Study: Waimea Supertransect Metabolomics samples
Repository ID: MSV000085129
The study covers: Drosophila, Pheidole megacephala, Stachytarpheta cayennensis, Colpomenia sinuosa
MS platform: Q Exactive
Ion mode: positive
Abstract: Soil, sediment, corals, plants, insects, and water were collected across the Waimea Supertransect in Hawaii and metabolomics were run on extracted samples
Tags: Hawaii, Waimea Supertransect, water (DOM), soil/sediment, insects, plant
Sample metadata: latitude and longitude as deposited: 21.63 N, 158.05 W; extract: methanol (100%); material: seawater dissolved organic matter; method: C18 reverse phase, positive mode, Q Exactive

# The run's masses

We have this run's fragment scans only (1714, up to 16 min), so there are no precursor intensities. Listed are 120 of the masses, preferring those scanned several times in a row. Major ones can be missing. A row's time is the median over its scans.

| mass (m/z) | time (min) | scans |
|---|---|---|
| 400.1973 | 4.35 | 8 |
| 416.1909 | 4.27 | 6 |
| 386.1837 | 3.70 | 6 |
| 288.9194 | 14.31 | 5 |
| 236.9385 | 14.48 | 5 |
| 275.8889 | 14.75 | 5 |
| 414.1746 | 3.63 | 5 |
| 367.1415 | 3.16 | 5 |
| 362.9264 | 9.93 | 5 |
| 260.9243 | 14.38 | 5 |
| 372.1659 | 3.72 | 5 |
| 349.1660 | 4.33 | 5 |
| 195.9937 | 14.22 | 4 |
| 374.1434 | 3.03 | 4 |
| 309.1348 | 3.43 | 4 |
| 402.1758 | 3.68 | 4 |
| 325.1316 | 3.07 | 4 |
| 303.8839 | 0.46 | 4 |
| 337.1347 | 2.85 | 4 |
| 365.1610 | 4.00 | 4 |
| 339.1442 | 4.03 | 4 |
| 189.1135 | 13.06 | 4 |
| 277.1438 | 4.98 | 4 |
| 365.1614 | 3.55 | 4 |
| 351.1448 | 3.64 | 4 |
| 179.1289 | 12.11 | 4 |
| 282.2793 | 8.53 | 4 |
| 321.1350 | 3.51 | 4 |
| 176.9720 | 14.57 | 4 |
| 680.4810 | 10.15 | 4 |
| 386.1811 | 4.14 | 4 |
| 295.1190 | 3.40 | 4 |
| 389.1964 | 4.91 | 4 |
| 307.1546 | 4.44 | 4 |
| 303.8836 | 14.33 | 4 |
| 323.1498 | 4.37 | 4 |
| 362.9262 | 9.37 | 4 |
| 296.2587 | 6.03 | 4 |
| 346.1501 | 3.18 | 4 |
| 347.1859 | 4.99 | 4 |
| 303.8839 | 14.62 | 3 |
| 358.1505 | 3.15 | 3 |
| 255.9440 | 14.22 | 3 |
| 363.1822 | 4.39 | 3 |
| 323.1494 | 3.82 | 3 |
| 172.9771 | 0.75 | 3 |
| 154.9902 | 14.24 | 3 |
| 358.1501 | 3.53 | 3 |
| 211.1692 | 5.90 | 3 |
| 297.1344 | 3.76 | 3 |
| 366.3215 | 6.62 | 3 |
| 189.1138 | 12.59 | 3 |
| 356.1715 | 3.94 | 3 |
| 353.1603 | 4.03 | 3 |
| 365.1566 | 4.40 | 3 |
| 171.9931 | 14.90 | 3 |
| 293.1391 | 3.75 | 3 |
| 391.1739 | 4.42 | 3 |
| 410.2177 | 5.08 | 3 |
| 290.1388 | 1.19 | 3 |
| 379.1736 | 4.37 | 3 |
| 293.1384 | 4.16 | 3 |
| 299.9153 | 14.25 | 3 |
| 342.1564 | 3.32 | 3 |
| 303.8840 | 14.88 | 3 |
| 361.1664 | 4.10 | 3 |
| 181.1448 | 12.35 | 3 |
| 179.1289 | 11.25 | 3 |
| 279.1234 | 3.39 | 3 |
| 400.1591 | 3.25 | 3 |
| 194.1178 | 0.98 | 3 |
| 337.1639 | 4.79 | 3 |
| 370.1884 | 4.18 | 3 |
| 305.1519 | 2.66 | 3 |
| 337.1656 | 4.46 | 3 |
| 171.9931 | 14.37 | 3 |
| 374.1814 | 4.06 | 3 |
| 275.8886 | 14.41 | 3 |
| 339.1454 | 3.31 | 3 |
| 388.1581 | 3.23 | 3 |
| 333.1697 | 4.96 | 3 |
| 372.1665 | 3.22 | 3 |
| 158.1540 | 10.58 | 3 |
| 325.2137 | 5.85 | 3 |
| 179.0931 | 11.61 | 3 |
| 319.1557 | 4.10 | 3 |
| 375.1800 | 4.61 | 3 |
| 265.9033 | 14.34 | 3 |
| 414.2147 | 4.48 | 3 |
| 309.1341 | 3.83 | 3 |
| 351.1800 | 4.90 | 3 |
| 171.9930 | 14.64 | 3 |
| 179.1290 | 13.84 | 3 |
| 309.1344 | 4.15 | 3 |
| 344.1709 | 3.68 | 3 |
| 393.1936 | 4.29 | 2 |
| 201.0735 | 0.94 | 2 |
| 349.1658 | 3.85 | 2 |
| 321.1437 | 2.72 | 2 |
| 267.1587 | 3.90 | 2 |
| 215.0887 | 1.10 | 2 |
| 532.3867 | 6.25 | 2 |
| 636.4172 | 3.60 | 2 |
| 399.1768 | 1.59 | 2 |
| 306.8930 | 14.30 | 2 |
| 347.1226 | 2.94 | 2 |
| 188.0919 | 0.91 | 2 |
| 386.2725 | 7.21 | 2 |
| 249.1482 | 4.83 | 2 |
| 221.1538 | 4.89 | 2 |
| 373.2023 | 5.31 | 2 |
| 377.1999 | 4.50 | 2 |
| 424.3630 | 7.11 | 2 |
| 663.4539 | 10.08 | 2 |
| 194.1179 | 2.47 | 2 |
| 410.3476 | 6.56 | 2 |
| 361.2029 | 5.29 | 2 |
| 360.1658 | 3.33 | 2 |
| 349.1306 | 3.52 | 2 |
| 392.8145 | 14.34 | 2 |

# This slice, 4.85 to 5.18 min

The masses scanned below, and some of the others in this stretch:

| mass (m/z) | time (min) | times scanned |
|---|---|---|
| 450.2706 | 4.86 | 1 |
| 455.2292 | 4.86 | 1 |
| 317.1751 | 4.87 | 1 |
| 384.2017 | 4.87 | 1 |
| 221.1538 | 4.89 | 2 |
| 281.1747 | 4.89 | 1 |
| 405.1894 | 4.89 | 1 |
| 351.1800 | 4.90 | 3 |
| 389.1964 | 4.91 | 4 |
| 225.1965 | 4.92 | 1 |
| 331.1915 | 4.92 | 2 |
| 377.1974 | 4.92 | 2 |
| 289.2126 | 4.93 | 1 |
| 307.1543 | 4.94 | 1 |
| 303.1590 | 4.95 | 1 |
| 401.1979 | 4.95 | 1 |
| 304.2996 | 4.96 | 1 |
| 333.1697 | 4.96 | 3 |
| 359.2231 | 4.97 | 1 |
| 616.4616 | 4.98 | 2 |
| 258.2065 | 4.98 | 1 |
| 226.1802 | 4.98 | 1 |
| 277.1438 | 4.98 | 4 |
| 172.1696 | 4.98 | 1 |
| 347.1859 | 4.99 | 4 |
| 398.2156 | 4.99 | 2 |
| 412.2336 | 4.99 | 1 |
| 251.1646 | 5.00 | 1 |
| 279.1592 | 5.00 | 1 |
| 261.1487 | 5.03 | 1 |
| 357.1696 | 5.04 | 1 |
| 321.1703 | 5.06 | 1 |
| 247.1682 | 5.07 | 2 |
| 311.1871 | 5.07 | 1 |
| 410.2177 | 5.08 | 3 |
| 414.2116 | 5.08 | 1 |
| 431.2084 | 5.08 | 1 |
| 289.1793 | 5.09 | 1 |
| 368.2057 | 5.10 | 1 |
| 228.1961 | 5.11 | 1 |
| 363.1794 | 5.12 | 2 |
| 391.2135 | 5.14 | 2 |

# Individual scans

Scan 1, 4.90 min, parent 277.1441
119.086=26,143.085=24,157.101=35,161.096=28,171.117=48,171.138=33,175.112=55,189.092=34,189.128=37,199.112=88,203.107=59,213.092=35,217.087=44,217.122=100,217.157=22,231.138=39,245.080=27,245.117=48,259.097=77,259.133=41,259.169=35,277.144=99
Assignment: Ion formula C16H21O4+; adduct and structure open. Estimated probability 1.00.
Annotated peaks: 119.086: C9H11+ (loss of C7H10O4) | 143.085: C11H11+ (loss of C5H10O4) | 157.101: C12H13+ (loss of C4H8O4) | 161.096: C11H13O+ (loss of C5H8O3) | 171.117: C13H15+ (loss of C3H6O4) | 175.112: C12H15O+ (loss of C4H6O3) | 189.092: C12H13O2+ (loss of C4H8O2) | 189.128: C13H17O+ (loss of C3H4O3) | 199.112: C14H15O+ (loss of C2H6O3) | 203.107: C13H15O2+ (loss of C3H6O2) | 213.092: C14H13O2+ | 217.087: C13H13O3+ (loss of C3H8O) | 217.122: C14H17O2+ (loss of C2H4O2) | 231.138: C15H19O2+ (loss of CH2O2) | 259.133: C16H19O3+ (loss of H2O) | 277.144: C16H21O4+ precursor

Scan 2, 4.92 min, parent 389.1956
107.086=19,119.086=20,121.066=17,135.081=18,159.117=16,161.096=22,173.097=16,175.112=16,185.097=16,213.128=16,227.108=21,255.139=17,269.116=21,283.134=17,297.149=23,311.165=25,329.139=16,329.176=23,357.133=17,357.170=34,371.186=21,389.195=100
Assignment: Ion formula C22H29O6+; adduct and structure open. Estimated probability 1.00.
Annotated peaks: 107.086: C8H11+ | 119.086: C9H11+ | 121.066: C8H9O+ | 135.081: C9H11O+ | 159.117: C12H15+ | 161.096: C11H13O+ | 173.097: C12H13O+ | 175.112: C12H15O+ | 185.097: C13H13O+ | 213.128: C15H17O+ (loss of C7H12O5) | 227.108: C15H15O2+ (loss of C7H14O4) | 255.139: C17H19O2+ (loss of C5H10O4) | 283.134: C18H19O3+ (loss of C4H10O3) | 297.149: C19H21O3+ (loss of C3H8O3) | 311.165: C20H23O3+ (loss of C2H6O3) | 329.139: C19H21O5+ (loss of C3H8O) | 329.176: C20H25O4+ (loss of C2H4O2) | 357.170: C21H25O5+ (loss of CH4O) | 371.186: C22H27O5+ (loss of H2O) | 389.195: C22H29O6+ precursor

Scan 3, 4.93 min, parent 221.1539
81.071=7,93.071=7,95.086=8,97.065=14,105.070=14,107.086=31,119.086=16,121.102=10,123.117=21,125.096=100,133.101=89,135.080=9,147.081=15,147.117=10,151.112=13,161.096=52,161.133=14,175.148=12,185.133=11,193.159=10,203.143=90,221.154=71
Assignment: Ion formula C14H21O2+; adduct and structure open. Estimated probability 1.00.
Annotated peaks: 81.071: C6H9+ (loss of C8H12O2) | 93.071: C7H9+ (loss of C7H12O2) | 95.086: C7H11+ (loss of C7H10O2) | 97.065: C6H9O+ (loss of C8H12O) | 105.070: C8H9+ (loss of C6H12O2) | 107.086: C8H11+ (loss of C6H10O2) | 119.086: C9H11+ (loss of C5H10O2) | 121.102: C9H13+ (loss of C5H8O2) | 123.117: C9H15+ (loss of C5H6O2) | 125.096: C8H13O+ (loss of C6H8O) | 133.101: C10H13+ (loss of C4H8O2) | 135.080: C9H11O+ (loss of C5H10O) | 147.081: C10H11O+ (loss of C4H10O) | 147.117: C11H15+ (loss of C3H6O2) | 151.112: C10H15O+ (loss of C4H6O) | 161.096: C11H13O+ (loss of C3H8O) | 161.133: C12H17+ (loss of C2H4O2) | 175.148: C13H19+ (loss of CH2O2) | 185.133: C14H17+ (loss of 2 H2O) | 193.159: C13H21O+ (loss of CO) | 203.143: C14H19O+ (loss of H2O) | 221.154: C14H21O2+ precursor

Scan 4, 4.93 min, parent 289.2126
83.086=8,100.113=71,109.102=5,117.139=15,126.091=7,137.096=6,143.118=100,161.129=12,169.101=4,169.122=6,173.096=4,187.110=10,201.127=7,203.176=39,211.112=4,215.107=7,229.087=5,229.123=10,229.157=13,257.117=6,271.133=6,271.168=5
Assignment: C14H29N2O4+; most likely C14H28N2O4 as [M+H]+. No structure assigned. Estimated probability 0.95.
Annotated peaks: 83.086: C6H11+ | 100.113: C6H14N+ (loss of C8H15NO4) | 109.102: C8H13+ (loss of C6H16N2O4) | 117.139: C6H17N2+ (loss of C8H12O4) | 126.091: C7H12NO+ (loss of C7H17NO3) | 137.096: C9H13O+ | 143.118: C7H15N2O+ (loss of C7H14O3) | 161.129: C7H17N2O2+ (loss of C7H12O2) | 169.122: C10H17O2+ (loss of C4H12N2O2) | 203.176: C10H23N2O2+ (loss of C4H6O2) | 229.157: C11H21N2O3+ (loss of C3H8O)
Candidates for C14H28N2O4 [M+H]+, with the chance of each: CC(C)OC(=O)NCCCCCCNC(=O)OC(C)C, p=18% | other, p=82%

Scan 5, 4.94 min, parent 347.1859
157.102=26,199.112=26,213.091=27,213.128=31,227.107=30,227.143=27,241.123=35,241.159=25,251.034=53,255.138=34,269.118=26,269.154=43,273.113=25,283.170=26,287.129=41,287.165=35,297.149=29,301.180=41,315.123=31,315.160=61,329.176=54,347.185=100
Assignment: Ion formula C20H27O5+; adduct and structure open. Estimated probability 1.00.
Annotated peaks: 157.102: C12H13+ (loss of C8H14O5) | 199.112: C14H15O+ (loss of C6H12O4) | 213.091: C14H13O2+ (loss of C6H14O3) | 213.128: C15H17O+ (loss of C5H10O4) | 227.107: C15H15O2+ (loss of C5H12O3) | 227.143: C16H19O+ (loss of C4H8O4) | 241.123: C16H17O2+ (loss of C4H10O3) | 241.159: C17H21O+ (loss of C3H6O4) | 255.138: C17H19O2+ (loss of C3H8O3) | 269.118: C17H17O3+ | 269.154: C18H21O2+ (loss of C2H6O3) | 273.113: C16H17O4+ (loss of C4H10O) | 283.170: C19H23O2+ (loss of CH2O2 + H2O) | 287.129: C17H19O4+ (loss of C3H8O) | 287.165: C18H23O3+ (loss of C2H4O2) | 297.149: C19H21O3+ | 301.180: C19H25O3+ (loss of CH2O2) | 315.160: C19H23O4+ (loss of CH4O) | 329.176: C20H25O4+ (loss of H2O) | 347.185: C20H27O5+ precursor

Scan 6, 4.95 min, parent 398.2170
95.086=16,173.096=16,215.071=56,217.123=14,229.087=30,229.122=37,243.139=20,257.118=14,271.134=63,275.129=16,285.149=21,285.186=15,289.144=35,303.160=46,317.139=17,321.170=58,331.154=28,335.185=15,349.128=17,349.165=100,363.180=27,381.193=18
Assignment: C20H32NO7+; most likely C20H28O7 as [M+NH4]+. No structure assigned. Estimated probability 0.97.
Annotated peaks: 95.086: C7H11+ | 173.096: C12H13O+ | 215.071: C13H11O3+ | 217.123: C14H17O2+ (loss of C6H15NO5) | 271.134: C17H19O3+ | 285.149: C18H21O3+ | 285.186: C19H25O2+ | 289.144: C17H21O4+ | 303.160: C18H23O4+ | 317.139: C18H21O5+ | 321.170: C18H25O5+ (loss of C2H7NO2) | 331.154: C19H23O5+ | 349.165: C19H25O6+ | 363.180: C20H27O6+ (loss of H2O + NH3) | 381.193: C20H29O7+ (loss of NH3)

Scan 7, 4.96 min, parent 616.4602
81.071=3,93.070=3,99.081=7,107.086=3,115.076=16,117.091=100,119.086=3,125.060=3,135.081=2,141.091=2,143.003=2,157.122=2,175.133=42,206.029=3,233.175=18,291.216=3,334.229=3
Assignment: PPG (10), CC(O)COC(C)COC(C)COC(C)COC(C)COC(C)COC(C)COC(C)COC(C)COC(C)CO or a close isomer (C30H62O11, [M+NH4]+). Estimated probability 0.93. Class: Organooxygen compounds.
Annotated peaks: 99.081: C6H11O+ | 115.076: C6H11O2+ | 117.091: C6H13O2+ | 175.133: C9H19O3+ | 233.175: C12H25O4+
Candidates for C30H62O11 [M+NH4]+, with the chance of each: PPG (10), CC(O)COC(C)COC(C)COC(C)COC(C)COC(C)COC(C)COC(C)COC(C)COC(C)CO, p=41% | CC(O)COC(C)COC(C)COC(C)COC(C)COCC(C)OCC(C)OCC(C)OCC(C)OCC(C)O, p=10% | other, p=49%

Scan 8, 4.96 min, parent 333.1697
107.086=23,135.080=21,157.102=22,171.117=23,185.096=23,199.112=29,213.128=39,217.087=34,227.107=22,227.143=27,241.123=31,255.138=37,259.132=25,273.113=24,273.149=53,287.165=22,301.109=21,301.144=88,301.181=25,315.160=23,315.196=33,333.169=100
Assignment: Ion formula C19H25O5+; adduct and structure open. Estimated probability 1.00.
Annotated peaks: 107.086: C8H11+ | 135.080: C9H11O+ (loss of C10H14O4) | 157.102: C12H13+ (loss of C7H12O5) | 171.117: C13H15+ (loss of C6H10O5) | 199.112: C14H15O+ (loss of C5H10O4) | 213.128: C15H17O+ (loss of C4H8O4) | 217.087: C13H13O3+ (loss of C6H12O2) | 227.107: C15H15O2+ (loss of C4H10O3) | 227.143: C16H19O+ (loss of C3H6O4) | 241.123: C16H17O2+ (loss of C3H8O3) | 273.113: C16H17O4+ (loss of C3H8O) | 273.149: C17H21O3+ (loss of C2H4O2) | 287.165: C18H23O3+ (loss of CH2O2) | 301.144: C18H21O4+ (loss of CH4O) | 315.160: C19H23O4+ (loss of H2O) | 333.169: C19H25O5+ precursor

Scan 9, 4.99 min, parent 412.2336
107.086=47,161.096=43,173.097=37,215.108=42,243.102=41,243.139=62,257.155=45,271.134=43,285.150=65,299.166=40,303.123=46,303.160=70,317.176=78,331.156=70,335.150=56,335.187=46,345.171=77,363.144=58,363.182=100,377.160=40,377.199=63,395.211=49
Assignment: C21H34NO7+; most likely C21H30O7 as [M+NH4]+. No structure assigned. Estimated probability 0.94.
Annotated peaks: 107.086: C8H11+ | 161.096: C11H13O+ | 173.097: C12H13O+ | 215.108: C14H15O2+ | 285.150: C18H21O3+ | 299.166: C19H23O3+ | 303.160: C18H23O4+ | 317.176: C19H25O4+ | 331.156: C19H23O5+ | 335.150: C18H23O6+ | 335.187: C19H27O5+ (loss of C2H7NO2) | 345.171: C20H25O5+ | 363.182: C20H27O6+ | 377.199: C21H29O6+ (loss of H2O + NH3)

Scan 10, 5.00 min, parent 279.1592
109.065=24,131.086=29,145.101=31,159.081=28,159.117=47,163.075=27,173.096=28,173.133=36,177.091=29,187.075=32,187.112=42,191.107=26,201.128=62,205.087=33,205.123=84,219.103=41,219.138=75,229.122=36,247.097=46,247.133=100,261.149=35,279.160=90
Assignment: Ion formula C16H23O4+; adduct and structure open. Estimated probability 1.00.
Annotated peaks: 109.065: C7H9O+ (loss of C9H14O3) | 131.086: C10H11+ (loss of C6H12O4) | 145.101: C11H13+ (loss of C5H10O4) | 159.081: C11H11O+ (loss of C5H12O3) | 159.117: C12H15+ (loss of C4H8O4) | 163.075: C10H11O2+ (loss of C6H12O2) | 173.096: C12H13O+ (loss of C4H10O3) | 173.133: C13H17+ (loss of C3H6O4) | 177.091: C11H13O2+ (loss of C5H10O2) | 187.112: C13H15O+ (loss of C3H8O3) | 191.107: C12H15O2+ (loss of C4H8O2) | 201.128: C14H17O+ (loss of C2H6O3) | 205.087: C12H13O3+ (loss of C4H10O) | 205.123: C13H17O2+ (loss of C3H6O2) | 219.103: C13H15O3+ (loss of C3H8O) | 219.138: C14H19O2+ (loss of C2H4O2) | 229.122: C15H17O2+ | 247.133: C15H19O3+ (loss of CH4O) | 261.149: C16H21O3+ (loss of H2O) | 279.160: C16H23O4+ precursor

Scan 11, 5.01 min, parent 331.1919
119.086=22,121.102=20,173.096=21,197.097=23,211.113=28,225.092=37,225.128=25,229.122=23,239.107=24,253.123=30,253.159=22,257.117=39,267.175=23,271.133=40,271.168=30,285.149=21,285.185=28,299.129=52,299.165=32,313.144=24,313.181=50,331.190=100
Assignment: Ion formula C20H27O4+; adduct and structure open. Estimated probability 0.99.
Annotated peaks: 119.086: C9H11+ | 121.102: C9H13+ | 173.096: C12H13O+ (loss of C8H14O3) | 197.097: C14H13O+ (loss of C6H14O3) | 211.113: C15H15O+ (loss of C5H12O3) | 225.128: C16H17O+ (loss of C4H10O3) | 229.122: C15H17O2+ (loss of C5H10O2) | 253.123: C17H17O2+ | 253.159: C18H21O+ (loss of C2H6O3) | 257.117: C16H17O3+ (loss of C4H10O) | 267.175: C19H23O+ (loss of CH2O2 + H2O) | 271.133: C17H19O3+ (loss of C3H8O) | 285.149: C18H21O3+ (loss of C2H6O) | 285.185: C19H25O2+ (loss of CH2O2) | 299.165: C19H23O3+ (loss of CH4O) | 313.181: C20H25O3+ (loss of H2O) | 331.190: C20H27O4+ precursor

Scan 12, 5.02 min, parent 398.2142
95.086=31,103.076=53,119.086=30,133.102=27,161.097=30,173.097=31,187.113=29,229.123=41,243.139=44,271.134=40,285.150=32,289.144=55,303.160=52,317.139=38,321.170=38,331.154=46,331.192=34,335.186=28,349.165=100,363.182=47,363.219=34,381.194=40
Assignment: Low-mass fragments fit 133.102 C10H13+, 119.086 C9H11+, 103.076 C5H11O2+, 95.086 C7H11+.

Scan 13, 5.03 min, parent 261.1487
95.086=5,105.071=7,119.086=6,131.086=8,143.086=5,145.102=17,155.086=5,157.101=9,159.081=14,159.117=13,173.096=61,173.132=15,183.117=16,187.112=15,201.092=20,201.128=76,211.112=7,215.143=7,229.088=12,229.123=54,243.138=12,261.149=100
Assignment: Ion formula C16H21O3+; adduct and structure open. Estimated probability 1.00.
Annotated peaks: 95.086: C7H11+ (loss of C9H10O3) | 105.071: C8H9+ (loss of C8H12O3) | 119.086: C9H11+ (loss of C7H10O3) | 131.086: C10H11+ (loss of C6H10O3) | 143.086: C11H11+ (loss of C5H10O3) | 145.102: C11H13+ (loss of C5H8O3) | 155.086: C12H11+ (loss of C4H10O3) | 157.101: C12H13+ (loss of C4H8O3) | 159.081: C11H11O+ (loss of C5H10O2) | 159.117: C12H15+ (loss of C4H6O3) | 173.096: C12H13O+ (loss of C4H8O2) | 173.132: C13H17+ (loss of C3H4O3) | 183.117: C14H15+ (loss of C2H6O3) | 187.112: C13H15O+ (loss of C3H6O2) | 201.092: C13H13O2+ (loss of C3H8O) | 201.128: C14H17O+ (loss of C2H4O2) | 211.112: C15H15O+ | 229.123: C15H17O2+ (loss of CH4O) | 243.138: C16H19O2+ (loss of H2O) | 261.149: C16H21O3+ precursor

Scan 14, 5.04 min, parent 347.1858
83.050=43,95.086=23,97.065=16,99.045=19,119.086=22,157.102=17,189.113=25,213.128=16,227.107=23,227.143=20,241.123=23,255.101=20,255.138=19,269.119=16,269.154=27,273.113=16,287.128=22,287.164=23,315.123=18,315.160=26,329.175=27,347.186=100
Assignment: Ion formula C20H27O5+; adduct and structure open. Estimated probability 0.99.
Annotated peaks: 83.050: C5H7O+ | 95.086: C7H11+ | 97.065: C6H9O+ | 99.045: C5H7O2+ | 119.086: C9H11+ | 157.102: C12H13+ (loss of C8H14O5) | 189.113: C9H17O4+ (loss of C11H10O) | 213.128: C15H17O+ (loss of C5H10O4) | 227.107: C15H15O2+ (loss of C5H12O3) | 227.143: C16H19O+ (loss of C4H8O4) | 241.123: C16H17O2+ (loss of C4H10O3) | 255.138: C17H19O2+ (loss of C3H8O3) | 269.119: C17H17O3+ | 269.154: C18H21O2+ (loss of C2H6O3) | 273.113: C16H17O4+ (loss of C4H10O) | 287.128: C17H19O4+ (loss of C3H8O) | 287.164: C18H23O3+ (loss of C2H4O2) | 315.160: C19H23O4+ (loss of CH4O) | 329.175: C20H25O4+ (loss of H2O) | 347.186: C20H27O5+ precursor

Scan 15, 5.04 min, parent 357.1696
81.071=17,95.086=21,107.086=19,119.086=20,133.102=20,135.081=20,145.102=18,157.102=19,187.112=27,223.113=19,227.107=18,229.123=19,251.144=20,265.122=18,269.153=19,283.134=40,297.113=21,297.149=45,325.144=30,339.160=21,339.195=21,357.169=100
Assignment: Ion formula C21H25O5+; adduct and structure open. Estimated probability 0.98.
Annotated peaks: 81.071: C6H9+ | 95.086: C7H11+ | 107.086: C8H11+ | 119.086: C9H11+ | 133.102: C10H13+ | 135.081: C9H11O+ | 145.102: C11H13+ | 157.102: C12H13+ | 187.112: C13H15O+ (loss of C8H10O4) | 223.113: C16H15O+ (loss of C5H10O4) | 227.107: C15H15O2+ (loss of C6H10O3) | 229.123: C15H17O2+ (loss of C6H8O3) | 251.144: C18H19O+ (loss of C3H6O4) | 283.134: C18H19O3+ (loss of C3H6O2) | 297.113: C18H17O4+ (loss of C3H8O) | 297.149: C19H21O3+ (loss of C2H4O2) | 325.144: C20H21O4+ (loss of CH4O) | 339.160: C21H23O4+ (loss of H2O) | 357.169: C21H25O5+ precursor

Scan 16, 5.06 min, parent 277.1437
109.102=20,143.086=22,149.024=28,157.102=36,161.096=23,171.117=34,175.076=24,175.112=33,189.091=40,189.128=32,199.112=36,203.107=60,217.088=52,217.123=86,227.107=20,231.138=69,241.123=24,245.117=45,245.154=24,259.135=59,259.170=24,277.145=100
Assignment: Ion formula C16H21O4+; adduct and structure open. Estimated probability 1.00.
Annotated peaks: 109.102: C8H13+ (loss of C8H8O4) | 143.086: C11H11+ (loss of C5H10O4) | 149.024: C8H5O3+ (loss of C8H16O) | 157.102: C12H13+ (loss of C4H8O4) | 161.096: C11H13O+ (loss of C5H8O3) | 171.117: C13H15+ (loss of C3H6O4) | 175.076: C11H11O2+ (loss of C5H10O2) | 175.112: C12H15O+ (loss of C4H6O3) | 189.091: C12H13O2+ (loss of C4H8O2) | 189.128: C13H17O+ (loss of C3H4O3) | 199.112: C14H15O+ (loss of C2H6O3) | 203.107: C13H15O2+ (loss of C3H6O2) | 217.088: C13H13O3+ (loss of C3H8O) | 217.123: C14H17O2+ (loss of C2H4O2) | 227.107: C15H15O2+ | 231.138: C15H19O2+ (loss of CH2O2) | 241.123: C16H17O2+ (loss of 2 H2O) | 245.117: C15H17O3+ (loss of CH4O) | 259.135: C16H19O3+ (loss of H2O) | 277.145: C16H21O4+ precursor

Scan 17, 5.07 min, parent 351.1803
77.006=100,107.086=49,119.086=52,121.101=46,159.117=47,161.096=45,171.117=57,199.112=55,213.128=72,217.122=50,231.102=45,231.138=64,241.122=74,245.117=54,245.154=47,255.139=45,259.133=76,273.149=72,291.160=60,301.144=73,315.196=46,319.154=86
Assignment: C19H27O6+; most likely C19H26O6 as [M+H]+. No structure assigned. Estimated probability 0.86.
Annotated peaks: 107.086: C8H11+ | 119.086: C9H11+ | 121.101: C9H13+ | 159.117: C12H15+ (loss of C7H12O6) | 161.096: C11H13O+ (loss of C8H14O5) | 171.117: C13H15+ (loss of C6H12O6) | 199.112: C14H15O+ (loss of C5H12O5) | 213.128: C15H17O+ (loss of C4H10O5) | 217.122: C14H17O2+ (loss of C5H10O4) | 231.102: C14H15O3+ (loss of C5H12O3) | 231.138: C15H19O2+ (loss of C4H8O4) | 245.117: C15H17O3+ (loss of C4H10O3) | 245.154: C16H21O2+ (loss of C3H6O4) | 255.139: C17H19O2+ | 259.133: C16H19O3+ (loss of C3H8O3) | 273.149: C17H21O3+ (loss of C2H6O3) | 291.160: C17H23O4+ (loss of C2H4O2) | 301.144: C18H21O4+ | 319.154: C18H23O5+ (loss of CH4O)

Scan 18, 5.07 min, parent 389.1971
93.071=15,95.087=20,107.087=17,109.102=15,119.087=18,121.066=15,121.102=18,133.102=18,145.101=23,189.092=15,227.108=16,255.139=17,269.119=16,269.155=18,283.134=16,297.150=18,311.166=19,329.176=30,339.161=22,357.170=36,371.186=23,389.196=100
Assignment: Best ion formula, uncertain: C22H29O6+. Estimated probability 0.81.
Annotated peaks: 93.071: C7H9+ | 95.087: C7H11+ | 107.087: C8H11+ | 109.102: C8H13+ | 119.087: C9H11+ | 121.066: C8H9O+ | 121.102: C9H13+ | 133.102: C10H13+ | 145.101: C11H13+ | 189.092: C12H13O2+ | 227.108: C15H15O2+ (loss of C7H14O4) | 255.139: C17H19O2+ (loss of C5H10O4) | 269.119: C17H17O3+ (loss of C5H12O3) | 269.155: C18H21O2+ (loss of C4H8O4) | 283.134: C18H19O3+ (loss of C4H10O3) | 297.150: C19H21O3+ (loss of C3H8O3) | 311.166: C20H23O3+ (loss of C2H6O3) | 329.176: C20H25O4+ (loss of C2H4O2) | 339.161: C21H23O4+ | 357.170: C21H25O5+ (loss of CH4O) | 371.186: C22H27O5+ (loss of H2O) | 389.196: C22H29O6+ precursor

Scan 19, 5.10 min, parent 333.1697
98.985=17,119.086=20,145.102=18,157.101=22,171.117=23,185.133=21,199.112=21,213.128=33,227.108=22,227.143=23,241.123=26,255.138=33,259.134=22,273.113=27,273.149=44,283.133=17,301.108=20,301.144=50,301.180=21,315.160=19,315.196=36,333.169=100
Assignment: Appears at about the same time as scan 17, and the two masses fit one molecule, C19H26O6, as [M+H]+ there and [M+H-H2O]+ here. Without that clue: Mass differences fit H2O to 315.160, CH4O to 301.144, C2H4O2 to 273.149, C6H10O5 to 171.117. Low-mass fragments fit 171.117 C13H15+, 157.101 C12H13+, 145.102 C11H13+, 119.086 C9H11+.

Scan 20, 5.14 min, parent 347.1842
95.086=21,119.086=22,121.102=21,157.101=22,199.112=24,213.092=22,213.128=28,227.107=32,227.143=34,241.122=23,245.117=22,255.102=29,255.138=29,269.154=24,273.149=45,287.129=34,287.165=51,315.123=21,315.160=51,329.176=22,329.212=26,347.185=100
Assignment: Ion formula C20H27O5+; adduct and structure open. Estimated probability 1.00.
Annotated peaks: 95.086: C7H11+ | 119.086: C9H11+ | 121.102: C9H13+ | 157.101: C12H13+ (loss of C8H14O5) | 199.112: C14H15O+ (loss of C6H12O4) | 213.092: C14H13O2+ (loss of C6H14O3) | 213.128: C15H17O+ (loss of C5H10O4) | 227.107: C15H15O2+ (loss of C5H12O3) | 227.143: C16H19O+ (loss of C4H8O4) | 245.117: C15H17O3+ (loss of C5H10O2) | 255.138: C17H19O2+ (loss of C3H8O3) | 269.154: C18H21O2+ (loss of C2H6O3) | 273.149: C17H21O3+ (loss of C3H6O2) | 287.129: C17H19O4+ (loss of C3H8O) | 287.165: C18H23O3+ (loss of C2H4O2) | 315.160: C19H23O4+ (loss of CH4O) | 329.176: C20H25O4+ (loss of H2O) | 347.185: C20H27O5+ precursor

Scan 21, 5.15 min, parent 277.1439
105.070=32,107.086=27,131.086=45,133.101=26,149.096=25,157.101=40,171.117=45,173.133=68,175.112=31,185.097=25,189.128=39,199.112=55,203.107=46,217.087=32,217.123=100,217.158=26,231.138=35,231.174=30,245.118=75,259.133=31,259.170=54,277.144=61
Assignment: Ion formula C16H21O4+; adduct and structure open. Estimated probability 1.00.
Annotated peaks: 105.070: C8H9+ (loss of C8H12O4) | 107.086: C8H11+ (loss of C8H10O4) | 131.086: C10H11+ (loss of C6H10O4) | 133.101: C10H13+ (loss of C6H8O4) | 149.096: C10H13O+ (loss of C6H8O3) | 157.101: C12H13+ (loss of C4H8O4) | 171.117: C13H15+ (loss of C3H6O4) | 173.133: C13H17+ (loss of C3H4O4) | 175.112: C12H15O+ (loss of C4H6O3) | 185.097: C13H13O+ (loss of C3H8O3) | 189.128: C13H17O+ (loss of C3H4O3) | 199.112: C14H15O+ (loss of C2H6O3) | 203.107: C13H15O2+ (loss of C3H6O2) | 217.087: C13H13O3+ (loss of C3H8O) | 217.123: C14H17O2+ (loss of C2H4O2) | 231.138: C15H19O2+ (loss of CH2O2) | 245.118: C15H17O3+ (loss of CH4O) | 259.133: C16H19O3+ (loss of H2O) | 277.144: C16H21O4+ precursor

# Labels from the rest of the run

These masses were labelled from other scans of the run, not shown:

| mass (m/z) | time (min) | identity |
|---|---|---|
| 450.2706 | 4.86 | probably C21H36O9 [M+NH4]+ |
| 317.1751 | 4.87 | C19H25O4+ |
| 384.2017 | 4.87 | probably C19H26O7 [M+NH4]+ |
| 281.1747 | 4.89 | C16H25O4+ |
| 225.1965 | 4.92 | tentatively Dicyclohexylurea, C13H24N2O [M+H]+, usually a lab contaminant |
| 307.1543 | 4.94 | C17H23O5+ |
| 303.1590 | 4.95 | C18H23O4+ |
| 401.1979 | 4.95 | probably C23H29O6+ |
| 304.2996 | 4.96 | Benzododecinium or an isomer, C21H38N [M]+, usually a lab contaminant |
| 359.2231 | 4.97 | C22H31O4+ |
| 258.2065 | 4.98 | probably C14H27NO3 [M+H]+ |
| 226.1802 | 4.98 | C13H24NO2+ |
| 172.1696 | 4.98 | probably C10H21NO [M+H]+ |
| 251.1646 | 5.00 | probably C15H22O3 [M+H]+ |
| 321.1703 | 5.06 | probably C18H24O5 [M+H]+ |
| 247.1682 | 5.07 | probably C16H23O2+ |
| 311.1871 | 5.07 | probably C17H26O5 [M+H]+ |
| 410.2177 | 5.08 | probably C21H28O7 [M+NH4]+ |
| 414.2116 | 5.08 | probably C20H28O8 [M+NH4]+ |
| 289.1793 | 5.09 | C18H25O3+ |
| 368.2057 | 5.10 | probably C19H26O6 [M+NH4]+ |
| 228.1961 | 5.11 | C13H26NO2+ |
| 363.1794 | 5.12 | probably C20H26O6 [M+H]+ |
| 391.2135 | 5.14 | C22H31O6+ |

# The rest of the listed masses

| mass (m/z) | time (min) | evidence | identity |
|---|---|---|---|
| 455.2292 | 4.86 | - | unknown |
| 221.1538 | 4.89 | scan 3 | C14H21O2+ |
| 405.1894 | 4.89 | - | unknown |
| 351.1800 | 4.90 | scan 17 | probably C19H26O6 [M+H]+ |
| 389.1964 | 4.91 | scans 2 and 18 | C22H29O6+ |
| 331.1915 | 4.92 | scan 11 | C20H27O4+ |
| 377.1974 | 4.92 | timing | probably [M+H-H2O]+ of the molecule that gives 412.2336 (C21H30O7) |
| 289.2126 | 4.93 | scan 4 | probably C14H28N2O4 [M+H]+ |
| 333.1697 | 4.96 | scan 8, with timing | probably [M+H-H2O]+ of the molecule that gives 351.1800 (C19H26O6) |
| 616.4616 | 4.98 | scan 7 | PPG (10) or an isomer, C30H62O11 [M+NH4]+, usually a lab contaminant |
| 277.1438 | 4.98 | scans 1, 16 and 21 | C16H21O4+ |
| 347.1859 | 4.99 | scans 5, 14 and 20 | C20H27O5+ |
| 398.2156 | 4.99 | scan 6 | probably C20H28O7 [M+NH4]+ |
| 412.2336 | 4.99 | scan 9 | probably C21H30O7 [M+NH4]+ |
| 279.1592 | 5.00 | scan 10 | C16H23O4+ |
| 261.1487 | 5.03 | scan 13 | C16H21O3+ |
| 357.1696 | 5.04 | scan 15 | C21H25O5+ |
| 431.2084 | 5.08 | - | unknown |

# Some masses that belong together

- At 4.90 min, 2 masses probably come from one molecule, C19H26O6: 351.1800 [M+H]+ and 333.1697 [M+H-H2O]+.
- At 4.99 min, 2 masses probably come from one molecule, C21H30O7: 412.2336 [M+NH4]+ and 377.1974 [M+H-H2O]+.